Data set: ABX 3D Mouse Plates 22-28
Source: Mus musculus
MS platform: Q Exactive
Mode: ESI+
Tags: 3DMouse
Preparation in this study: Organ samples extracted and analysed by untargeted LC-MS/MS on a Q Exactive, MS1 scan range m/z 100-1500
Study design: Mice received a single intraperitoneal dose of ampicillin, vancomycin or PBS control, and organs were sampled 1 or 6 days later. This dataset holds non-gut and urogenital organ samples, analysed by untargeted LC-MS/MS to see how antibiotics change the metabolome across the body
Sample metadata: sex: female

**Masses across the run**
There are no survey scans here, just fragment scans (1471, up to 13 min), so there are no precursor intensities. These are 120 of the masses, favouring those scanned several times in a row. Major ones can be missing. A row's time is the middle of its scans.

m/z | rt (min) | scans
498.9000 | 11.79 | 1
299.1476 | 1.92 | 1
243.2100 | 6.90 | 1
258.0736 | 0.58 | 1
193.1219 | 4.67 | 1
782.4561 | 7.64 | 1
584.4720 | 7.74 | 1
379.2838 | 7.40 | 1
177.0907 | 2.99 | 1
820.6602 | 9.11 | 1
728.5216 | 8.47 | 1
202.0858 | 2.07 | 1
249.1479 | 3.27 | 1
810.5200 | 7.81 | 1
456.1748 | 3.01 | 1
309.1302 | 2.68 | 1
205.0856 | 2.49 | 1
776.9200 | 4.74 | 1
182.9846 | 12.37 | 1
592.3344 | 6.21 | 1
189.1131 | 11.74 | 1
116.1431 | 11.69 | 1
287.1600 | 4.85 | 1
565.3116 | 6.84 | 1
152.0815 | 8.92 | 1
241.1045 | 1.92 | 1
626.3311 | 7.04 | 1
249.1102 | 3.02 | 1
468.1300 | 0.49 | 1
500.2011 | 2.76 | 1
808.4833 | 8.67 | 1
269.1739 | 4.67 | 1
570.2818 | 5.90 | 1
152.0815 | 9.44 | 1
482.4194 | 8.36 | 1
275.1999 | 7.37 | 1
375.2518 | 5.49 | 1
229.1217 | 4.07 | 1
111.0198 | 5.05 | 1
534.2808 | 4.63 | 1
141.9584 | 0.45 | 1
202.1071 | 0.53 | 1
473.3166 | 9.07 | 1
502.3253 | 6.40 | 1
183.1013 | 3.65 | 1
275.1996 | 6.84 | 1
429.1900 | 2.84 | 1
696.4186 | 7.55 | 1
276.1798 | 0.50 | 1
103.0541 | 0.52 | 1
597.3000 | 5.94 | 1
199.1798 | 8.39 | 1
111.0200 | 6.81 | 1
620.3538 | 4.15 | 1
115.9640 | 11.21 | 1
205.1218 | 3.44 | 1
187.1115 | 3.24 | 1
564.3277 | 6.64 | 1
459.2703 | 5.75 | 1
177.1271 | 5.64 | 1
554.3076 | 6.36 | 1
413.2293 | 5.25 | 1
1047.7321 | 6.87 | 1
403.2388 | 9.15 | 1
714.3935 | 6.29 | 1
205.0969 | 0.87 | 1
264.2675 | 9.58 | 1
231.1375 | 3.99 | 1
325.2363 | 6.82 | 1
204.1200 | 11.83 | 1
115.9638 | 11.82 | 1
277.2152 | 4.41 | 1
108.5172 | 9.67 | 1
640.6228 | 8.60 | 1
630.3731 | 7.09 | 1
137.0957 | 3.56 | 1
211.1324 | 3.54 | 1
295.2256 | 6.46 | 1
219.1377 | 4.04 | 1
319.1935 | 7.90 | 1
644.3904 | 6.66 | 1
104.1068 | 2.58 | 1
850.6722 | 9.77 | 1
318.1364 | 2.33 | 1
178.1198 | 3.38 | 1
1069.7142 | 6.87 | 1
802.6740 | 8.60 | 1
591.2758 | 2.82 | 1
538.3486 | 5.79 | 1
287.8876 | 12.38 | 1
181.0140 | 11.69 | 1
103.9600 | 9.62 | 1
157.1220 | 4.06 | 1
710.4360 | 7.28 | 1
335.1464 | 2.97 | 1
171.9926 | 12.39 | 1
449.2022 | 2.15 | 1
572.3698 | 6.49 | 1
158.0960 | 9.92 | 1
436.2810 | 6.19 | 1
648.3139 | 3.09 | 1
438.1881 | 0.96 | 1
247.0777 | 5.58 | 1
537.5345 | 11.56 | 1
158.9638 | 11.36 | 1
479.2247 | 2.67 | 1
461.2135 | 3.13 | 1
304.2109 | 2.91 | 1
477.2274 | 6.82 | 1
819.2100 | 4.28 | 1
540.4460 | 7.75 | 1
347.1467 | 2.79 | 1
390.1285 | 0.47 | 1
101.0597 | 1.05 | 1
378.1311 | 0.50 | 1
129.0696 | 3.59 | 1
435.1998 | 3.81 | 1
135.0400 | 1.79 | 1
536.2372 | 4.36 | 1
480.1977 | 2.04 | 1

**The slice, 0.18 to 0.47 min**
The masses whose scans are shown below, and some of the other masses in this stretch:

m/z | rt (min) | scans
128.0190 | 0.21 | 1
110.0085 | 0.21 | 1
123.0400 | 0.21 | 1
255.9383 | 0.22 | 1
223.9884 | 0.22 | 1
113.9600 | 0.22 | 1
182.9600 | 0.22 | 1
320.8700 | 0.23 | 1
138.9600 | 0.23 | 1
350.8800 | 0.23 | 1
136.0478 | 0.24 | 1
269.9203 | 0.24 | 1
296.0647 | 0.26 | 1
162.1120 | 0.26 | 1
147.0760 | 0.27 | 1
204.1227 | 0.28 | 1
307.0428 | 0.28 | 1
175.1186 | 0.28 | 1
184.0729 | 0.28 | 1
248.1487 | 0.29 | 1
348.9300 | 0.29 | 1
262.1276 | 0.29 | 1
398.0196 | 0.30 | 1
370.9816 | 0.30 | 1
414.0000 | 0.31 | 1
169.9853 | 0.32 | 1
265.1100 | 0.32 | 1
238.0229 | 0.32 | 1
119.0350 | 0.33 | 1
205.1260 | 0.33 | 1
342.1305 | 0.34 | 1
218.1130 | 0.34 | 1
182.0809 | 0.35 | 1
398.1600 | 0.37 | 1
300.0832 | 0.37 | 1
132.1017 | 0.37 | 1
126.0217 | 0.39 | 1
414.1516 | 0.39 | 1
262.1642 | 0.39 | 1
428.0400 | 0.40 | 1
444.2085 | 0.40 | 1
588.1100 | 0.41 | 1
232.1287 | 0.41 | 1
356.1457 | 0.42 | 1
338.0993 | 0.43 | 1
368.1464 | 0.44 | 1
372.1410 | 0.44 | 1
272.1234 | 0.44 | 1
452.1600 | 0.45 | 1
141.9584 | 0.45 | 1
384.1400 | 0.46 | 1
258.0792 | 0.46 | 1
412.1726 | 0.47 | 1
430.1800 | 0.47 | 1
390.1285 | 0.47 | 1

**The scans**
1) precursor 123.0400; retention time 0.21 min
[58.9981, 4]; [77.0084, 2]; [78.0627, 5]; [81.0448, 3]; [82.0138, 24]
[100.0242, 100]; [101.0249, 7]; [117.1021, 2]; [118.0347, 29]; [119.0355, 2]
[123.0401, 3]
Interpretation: Reads as magnesium adduct ion (MgC4H7N2O+).

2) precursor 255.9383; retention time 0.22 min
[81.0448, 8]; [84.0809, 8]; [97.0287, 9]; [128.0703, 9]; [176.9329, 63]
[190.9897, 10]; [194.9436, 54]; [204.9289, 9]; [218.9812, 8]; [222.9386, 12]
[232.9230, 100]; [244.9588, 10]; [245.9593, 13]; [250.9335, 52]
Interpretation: Reads as inorganic or metal-containing ion.

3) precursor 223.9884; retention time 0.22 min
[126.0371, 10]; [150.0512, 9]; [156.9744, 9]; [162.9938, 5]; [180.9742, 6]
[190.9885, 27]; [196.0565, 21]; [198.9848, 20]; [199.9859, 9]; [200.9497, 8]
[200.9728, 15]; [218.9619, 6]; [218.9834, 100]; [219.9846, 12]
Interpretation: Reads as inorganic or metal-containing ion. A better scan would help confirm this.

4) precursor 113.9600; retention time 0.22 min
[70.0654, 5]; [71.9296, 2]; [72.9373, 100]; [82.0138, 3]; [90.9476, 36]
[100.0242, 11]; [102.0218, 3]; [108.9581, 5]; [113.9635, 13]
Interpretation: Reads as inorganic or metal-containing ion.

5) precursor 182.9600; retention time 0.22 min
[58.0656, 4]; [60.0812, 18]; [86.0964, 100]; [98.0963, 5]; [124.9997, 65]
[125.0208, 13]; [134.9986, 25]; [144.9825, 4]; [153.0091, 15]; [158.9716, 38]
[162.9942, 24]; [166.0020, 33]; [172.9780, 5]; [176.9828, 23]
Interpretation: Reads as inorganic or metal-containing ion. A better scan would help confirm this.

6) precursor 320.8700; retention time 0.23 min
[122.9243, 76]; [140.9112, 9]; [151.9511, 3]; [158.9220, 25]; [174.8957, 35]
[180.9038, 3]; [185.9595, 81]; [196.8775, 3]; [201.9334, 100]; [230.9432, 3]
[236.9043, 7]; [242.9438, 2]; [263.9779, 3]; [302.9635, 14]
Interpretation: Reads as inorganic or metal-containing ion.

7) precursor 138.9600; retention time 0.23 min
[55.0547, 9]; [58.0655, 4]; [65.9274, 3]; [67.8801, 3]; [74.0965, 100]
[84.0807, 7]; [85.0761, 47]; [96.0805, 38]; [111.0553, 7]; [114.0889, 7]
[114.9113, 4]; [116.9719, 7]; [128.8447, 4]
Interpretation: Unknown.

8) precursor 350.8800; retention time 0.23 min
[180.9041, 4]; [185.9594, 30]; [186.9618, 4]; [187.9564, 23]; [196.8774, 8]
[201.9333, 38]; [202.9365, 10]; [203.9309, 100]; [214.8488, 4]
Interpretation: Reads as inorganic or metal-containing ion.

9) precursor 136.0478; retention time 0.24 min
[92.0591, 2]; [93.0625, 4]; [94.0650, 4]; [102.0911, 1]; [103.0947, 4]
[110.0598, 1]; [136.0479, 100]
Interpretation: Mass differences fit CO2 to 92.0591.

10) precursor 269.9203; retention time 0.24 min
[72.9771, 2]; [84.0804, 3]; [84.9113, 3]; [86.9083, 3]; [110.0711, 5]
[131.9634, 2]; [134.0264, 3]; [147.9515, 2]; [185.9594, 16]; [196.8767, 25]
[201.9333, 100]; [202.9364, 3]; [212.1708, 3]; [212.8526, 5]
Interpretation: Reads as inorganic or metal-containing ion.

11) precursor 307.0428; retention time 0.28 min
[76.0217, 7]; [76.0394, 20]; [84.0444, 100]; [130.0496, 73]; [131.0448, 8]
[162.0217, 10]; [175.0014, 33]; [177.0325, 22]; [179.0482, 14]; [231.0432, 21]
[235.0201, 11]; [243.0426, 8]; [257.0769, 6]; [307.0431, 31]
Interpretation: Tentative formulas, best first: C8H12N4O7P+, score 0.28. Mass differences fit C5H8O4 to 175.0014. By mass alone: 130.0496 C5H8NO3+, 84.0444 C4H6NO+, 76.0394 C2H6NO2+.

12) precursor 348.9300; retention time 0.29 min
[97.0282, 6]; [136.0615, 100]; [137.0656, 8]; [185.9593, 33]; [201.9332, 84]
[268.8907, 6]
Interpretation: Reads as inorganic or metal-containing ion.

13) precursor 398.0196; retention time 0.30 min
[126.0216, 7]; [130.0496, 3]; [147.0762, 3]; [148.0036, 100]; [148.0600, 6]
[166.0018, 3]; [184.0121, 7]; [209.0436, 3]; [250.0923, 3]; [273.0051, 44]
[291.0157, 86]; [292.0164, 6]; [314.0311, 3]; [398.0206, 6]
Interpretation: Tentative formulas, best first: C15H13ClN3O6S+, score 0.11.

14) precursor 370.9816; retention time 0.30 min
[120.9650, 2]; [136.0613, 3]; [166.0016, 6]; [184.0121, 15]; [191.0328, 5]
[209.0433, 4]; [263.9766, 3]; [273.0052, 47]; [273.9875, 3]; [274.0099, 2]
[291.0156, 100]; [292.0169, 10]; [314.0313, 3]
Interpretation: Reads as inorganic or metal-containing ion. A better scan would help confirm this.

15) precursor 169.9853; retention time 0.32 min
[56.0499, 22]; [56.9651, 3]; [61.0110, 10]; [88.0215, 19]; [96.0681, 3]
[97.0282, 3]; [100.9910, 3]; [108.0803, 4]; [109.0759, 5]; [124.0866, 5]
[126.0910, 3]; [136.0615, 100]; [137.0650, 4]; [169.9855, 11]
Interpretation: Unassigned.

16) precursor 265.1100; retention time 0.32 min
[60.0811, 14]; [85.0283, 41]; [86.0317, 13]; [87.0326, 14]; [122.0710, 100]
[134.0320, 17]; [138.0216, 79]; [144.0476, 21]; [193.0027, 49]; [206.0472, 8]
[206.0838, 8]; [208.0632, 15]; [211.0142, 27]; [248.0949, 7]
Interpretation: Ion formula probably C12H17N4OS+. A better scan would help confirm this.
Peaks: 60.0811 = C3H10N+; 122.0710 = C6H8N3+; 144.0476 = C6H10NOS+

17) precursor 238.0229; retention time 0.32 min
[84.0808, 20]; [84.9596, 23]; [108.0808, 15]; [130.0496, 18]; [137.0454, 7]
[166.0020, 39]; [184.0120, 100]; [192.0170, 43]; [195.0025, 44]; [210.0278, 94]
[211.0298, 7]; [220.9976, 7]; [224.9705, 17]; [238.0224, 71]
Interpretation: Reads as metal adduct ion.

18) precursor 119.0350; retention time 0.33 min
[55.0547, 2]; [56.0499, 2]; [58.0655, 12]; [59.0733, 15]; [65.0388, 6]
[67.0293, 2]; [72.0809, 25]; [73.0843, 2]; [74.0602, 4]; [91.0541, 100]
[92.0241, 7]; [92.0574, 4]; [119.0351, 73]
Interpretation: Composition C5H3N4+; not identified further. This ion alone may not settle the call.

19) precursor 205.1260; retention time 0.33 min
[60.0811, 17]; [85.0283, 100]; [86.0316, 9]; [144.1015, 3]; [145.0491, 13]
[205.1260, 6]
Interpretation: Composition C9H18NO4+; not identified further. The selected precursor is its M+1 isotope peak.

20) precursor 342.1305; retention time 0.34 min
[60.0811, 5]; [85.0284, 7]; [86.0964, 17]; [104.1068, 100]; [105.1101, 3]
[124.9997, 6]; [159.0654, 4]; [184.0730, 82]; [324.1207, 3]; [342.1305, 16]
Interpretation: Likely formula C12H24NO8P ([M+H]+, ion C12H25NO8P+).
Possible structures (probability): CC(=O)OCC(COP(=O)([O-])OCC[N+](C)(C)C)OC(C)=O as [M+H]+, p=0.48; CC(=O)OC(C)C(=O)OCCOP(=O)(O)OCC[N+](C)(C)C as [M+H]+, p=0.06; none of these, p=0.46
Peaks: 60.0811 = C3H10N+; 85.0284 = C4H5O2+; 86.0964 = C5H12N+; 104.1068 = C5H14NO+; 124.9997 = C2H6O4P+; 184.0730 = C5H15NO4P+; 342.1305 = C12H25NO8P+ precursor

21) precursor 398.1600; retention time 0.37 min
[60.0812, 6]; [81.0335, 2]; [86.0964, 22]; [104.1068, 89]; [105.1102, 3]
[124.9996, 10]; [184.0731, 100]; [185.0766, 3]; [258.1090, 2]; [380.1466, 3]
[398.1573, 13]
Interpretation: By mass alone: 104.1068 C5H14NO+, 86.0964 C5H12N+, 60.0812 C3H10N+.

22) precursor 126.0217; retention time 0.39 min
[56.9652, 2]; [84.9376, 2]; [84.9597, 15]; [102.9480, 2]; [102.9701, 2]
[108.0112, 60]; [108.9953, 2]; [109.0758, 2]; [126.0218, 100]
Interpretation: Best structure, with high confidence: Taurine, NCCS(=O)(=O)O (C2H7NO3S, [M+H]+).
Possible structures for C2H7NO3S [M+H]+ (probability): Taurine, NCCS(=O)(=O)O, p=0.95; none of these, p=0.05
Peaks: 108.0112 = C2H6NO2S+; 126.0218 = C2H8NO3S+ precursor

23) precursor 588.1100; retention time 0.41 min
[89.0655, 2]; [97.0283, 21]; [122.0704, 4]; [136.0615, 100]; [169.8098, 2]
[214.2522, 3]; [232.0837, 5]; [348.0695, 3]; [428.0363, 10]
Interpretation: [M+H]+ of C17H27N5O14P2; probably CCOC1OC(COP(=O)(O)OP(=O)(O)OCC2OC(n3cnc4c(N)ncnc43)C(O)C2O)C(O)C1O or a near isomer.
Peaks: 97.0283 = C5H5O2+; 136.0615 = C5H6N5+; 232.0837 = C8H15N3O3P+

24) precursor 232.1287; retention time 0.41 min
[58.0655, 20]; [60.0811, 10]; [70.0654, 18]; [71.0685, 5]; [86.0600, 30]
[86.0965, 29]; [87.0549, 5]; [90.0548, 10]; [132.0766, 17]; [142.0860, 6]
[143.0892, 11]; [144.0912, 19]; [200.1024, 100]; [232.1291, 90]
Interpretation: Likely formula C9H17N3O4 ([M+H]+, ion C9H18N3O4+).
Peaks: 58.0655 = C3H8N+; 60.0811 = C3H10N+; 70.0654 = C4H8N+; 86.0600 = C4H8NO+; 86.0965 = C5H12N+; 87.0549 = C3H7N2O+; 90.0548 = C3H8NO2+; 132.0766 = C4H10N3O2+; 142.0860 = C7H12NO2+; 200.1024 = C8H14N3O3+; 232.1291 = C9H18N3O4+ precursor

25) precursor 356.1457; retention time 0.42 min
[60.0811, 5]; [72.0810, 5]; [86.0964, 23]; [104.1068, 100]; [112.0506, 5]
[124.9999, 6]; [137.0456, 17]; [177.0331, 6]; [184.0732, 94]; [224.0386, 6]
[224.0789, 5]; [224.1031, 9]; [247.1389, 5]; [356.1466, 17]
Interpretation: A weak lead: LPC 5:1;O, C13H26NO8P, [M+H]+.
Peaks: 60.0811 = C3H10N+; 72.0810 = C4H10N+; 86.0964 = C5H12N+; 104.1068 = C5H14NO+; 124.9999 = C2H6O4P+; 184.0732 = C5H15NO4P+; 356.1466 = C13H27NO8P+ precursor

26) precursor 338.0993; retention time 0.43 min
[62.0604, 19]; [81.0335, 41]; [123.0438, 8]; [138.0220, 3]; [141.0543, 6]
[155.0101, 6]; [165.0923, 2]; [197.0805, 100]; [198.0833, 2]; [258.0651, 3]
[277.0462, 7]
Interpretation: Likely formula C12H20NO8P ([M+H]+, ion C12H21NO8P+).
Possible structures for C12H20NO8P [M+H]+ (probability): NCCOP(=O)(O)OCC(O)COC(=O)CCc1ccco1 (in silico), p=0.10; NCCOP(=O)(O)OCC(CO)OC(=O)CCc1ccco1 (in silico), p=0.06; none of these, p=0.84
Peaks: 62.0604 = C2H8NO+; 81.0335 = C5H5O+; 123.0438 = C7H7O2+; 141.0543 = C7H9O3+; 155.0101 = C3H8O5P+; 197.0805 = C10H13O4+; 277.0462 = C10H14O7P+

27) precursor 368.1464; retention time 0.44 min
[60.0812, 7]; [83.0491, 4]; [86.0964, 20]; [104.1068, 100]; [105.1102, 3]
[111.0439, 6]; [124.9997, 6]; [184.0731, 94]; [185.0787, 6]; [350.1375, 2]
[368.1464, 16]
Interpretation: Ion formula probably C14H27NO8P+. This ion alone may not settle the call.
Peaks: 60.0812 = C3H10N+; 86.0964 = C5H12N+; 104.1068 = C5H14NO+; 111.0439 = C6H7O2+; 124.9997 = C2H6O4P+; 184.0731 = C5H15NO4P+; 368.1464 = C14H27NO8P+ precursor

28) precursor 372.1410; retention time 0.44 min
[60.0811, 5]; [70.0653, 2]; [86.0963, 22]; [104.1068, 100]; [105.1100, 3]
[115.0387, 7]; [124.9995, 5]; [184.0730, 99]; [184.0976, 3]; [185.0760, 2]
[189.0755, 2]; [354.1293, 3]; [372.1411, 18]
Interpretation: Likely formula C13H26NO9P ([M+H]+, ion C13H27NO9P+).
Peaks: 60.0811 = C3H10N+; 86.0963 = C5H12N+; 104.1068 = C5H14NO+; 115.0387 = C5H7O3+; 124.9995 = C2H6O4P+; 184.0730 = C5H15NO4P+; 372.1411 = C13H27NO9P+ precursor

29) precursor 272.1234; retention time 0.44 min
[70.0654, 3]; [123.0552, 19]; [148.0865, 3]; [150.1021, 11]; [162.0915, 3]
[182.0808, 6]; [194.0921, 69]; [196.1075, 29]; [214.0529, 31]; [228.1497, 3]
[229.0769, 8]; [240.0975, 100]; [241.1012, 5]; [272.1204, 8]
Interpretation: Likely formula C11H17N3O5 ([M+H]+, ion C11H18N3O5+).
Possible structures for C11H17N3O5 [M+H]+ (probability): COC(C)C(NC(Cc1cnc[nH]1)C(=O)O)C(=O)O (in silico), p=0.14; none of these, p=0.86
Peaks: 123.0552 = C6H7N2O+; 150.1021 = C8H12N3+; 182.0808 = C9H12NO3+; 194.0921 = C9H12N3O2+; 196.1075 = C9H14N3O2+; 240.0975 = C10H14N3O4+

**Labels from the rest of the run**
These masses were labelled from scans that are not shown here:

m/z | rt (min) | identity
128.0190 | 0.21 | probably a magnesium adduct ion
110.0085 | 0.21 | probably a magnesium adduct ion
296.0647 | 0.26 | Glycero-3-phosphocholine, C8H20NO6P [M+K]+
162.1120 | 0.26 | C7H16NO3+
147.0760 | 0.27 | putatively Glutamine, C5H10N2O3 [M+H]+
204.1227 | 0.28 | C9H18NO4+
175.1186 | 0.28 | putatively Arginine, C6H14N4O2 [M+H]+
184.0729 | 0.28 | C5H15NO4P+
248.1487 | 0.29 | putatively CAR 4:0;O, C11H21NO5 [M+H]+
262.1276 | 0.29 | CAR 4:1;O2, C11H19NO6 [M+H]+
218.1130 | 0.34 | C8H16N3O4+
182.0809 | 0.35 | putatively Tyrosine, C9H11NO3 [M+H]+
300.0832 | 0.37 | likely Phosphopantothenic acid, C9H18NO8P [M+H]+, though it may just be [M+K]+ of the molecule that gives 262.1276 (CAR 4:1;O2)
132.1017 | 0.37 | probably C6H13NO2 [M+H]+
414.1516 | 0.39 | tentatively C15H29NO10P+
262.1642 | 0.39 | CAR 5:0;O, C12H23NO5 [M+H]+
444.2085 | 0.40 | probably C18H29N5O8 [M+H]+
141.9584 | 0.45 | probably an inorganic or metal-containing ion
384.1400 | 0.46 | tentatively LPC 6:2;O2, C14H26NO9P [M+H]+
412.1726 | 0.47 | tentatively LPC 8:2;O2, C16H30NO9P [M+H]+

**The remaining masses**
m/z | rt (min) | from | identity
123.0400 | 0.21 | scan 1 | probably a magnesium adduct ion
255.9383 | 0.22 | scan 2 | probably an inorganic or metal-containing ion
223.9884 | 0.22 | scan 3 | probably an inorganic or metal-containing ion
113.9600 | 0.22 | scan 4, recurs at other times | probably an inorganic or metal-containing ion (perhaps background, or a peak's tail)
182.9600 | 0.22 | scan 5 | probably an inorganic or metal-containing ion
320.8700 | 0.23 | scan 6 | probably an inorganic or metal-containing ion
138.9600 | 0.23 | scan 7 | not assigned
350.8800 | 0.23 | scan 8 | probably an inorganic or metal-containing ion
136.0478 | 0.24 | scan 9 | not assigned
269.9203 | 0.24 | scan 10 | probably an inorganic or metal-containing ion
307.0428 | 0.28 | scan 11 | not assigned
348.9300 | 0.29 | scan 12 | probably an inorganic or metal-containing ion
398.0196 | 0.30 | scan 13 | not assigned
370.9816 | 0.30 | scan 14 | probably an inorganic or metal-containing ion
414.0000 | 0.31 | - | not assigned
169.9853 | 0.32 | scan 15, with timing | probably [M+2Na-H]+ of the molecule that gives 126.0217 (Taurine)
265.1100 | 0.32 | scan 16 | tentatively C12H17N4OS+
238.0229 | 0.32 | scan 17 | probably a metal adduct ion
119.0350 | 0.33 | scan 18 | probably C5H3N4+
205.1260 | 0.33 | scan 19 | perhaps an isotope peak of C9H18NO4+
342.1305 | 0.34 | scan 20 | probably C12H24NO8P [M+H]+
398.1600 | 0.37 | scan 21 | not assigned
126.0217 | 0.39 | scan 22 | Taurine, C2H7NO3S [M+H]+
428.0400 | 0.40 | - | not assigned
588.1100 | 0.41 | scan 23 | likely CCOC1OC(COP(=O)(O)OP(=O)(O)OCC2OC(n3cnc4c(N)ncnc43)C(O)C2O)C(O)C1O or an isomer, C17H27N5O14P2 [M+H]+
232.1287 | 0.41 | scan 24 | probably C9H17N3O4 [M+H]+
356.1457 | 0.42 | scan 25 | tentatively LPC 5:1;O, C13H26NO8P [M+H]+
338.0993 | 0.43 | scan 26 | probably C12H20NO8P [M+H]+
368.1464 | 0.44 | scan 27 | tentatively C14H27NO8P+
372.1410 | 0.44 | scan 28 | probably C13H26NO9P [M+H]+
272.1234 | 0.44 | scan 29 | probably C11H17N3O5 [M+H]+
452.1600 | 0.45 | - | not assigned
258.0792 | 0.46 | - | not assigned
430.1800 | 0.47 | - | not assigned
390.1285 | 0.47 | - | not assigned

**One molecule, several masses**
- At 0.39 min, 2 masses probably come from one molecule, Taurine (C2H7NO3S): 126.0217 [M+H]+ and 169.9853 [M+2Na-H]+.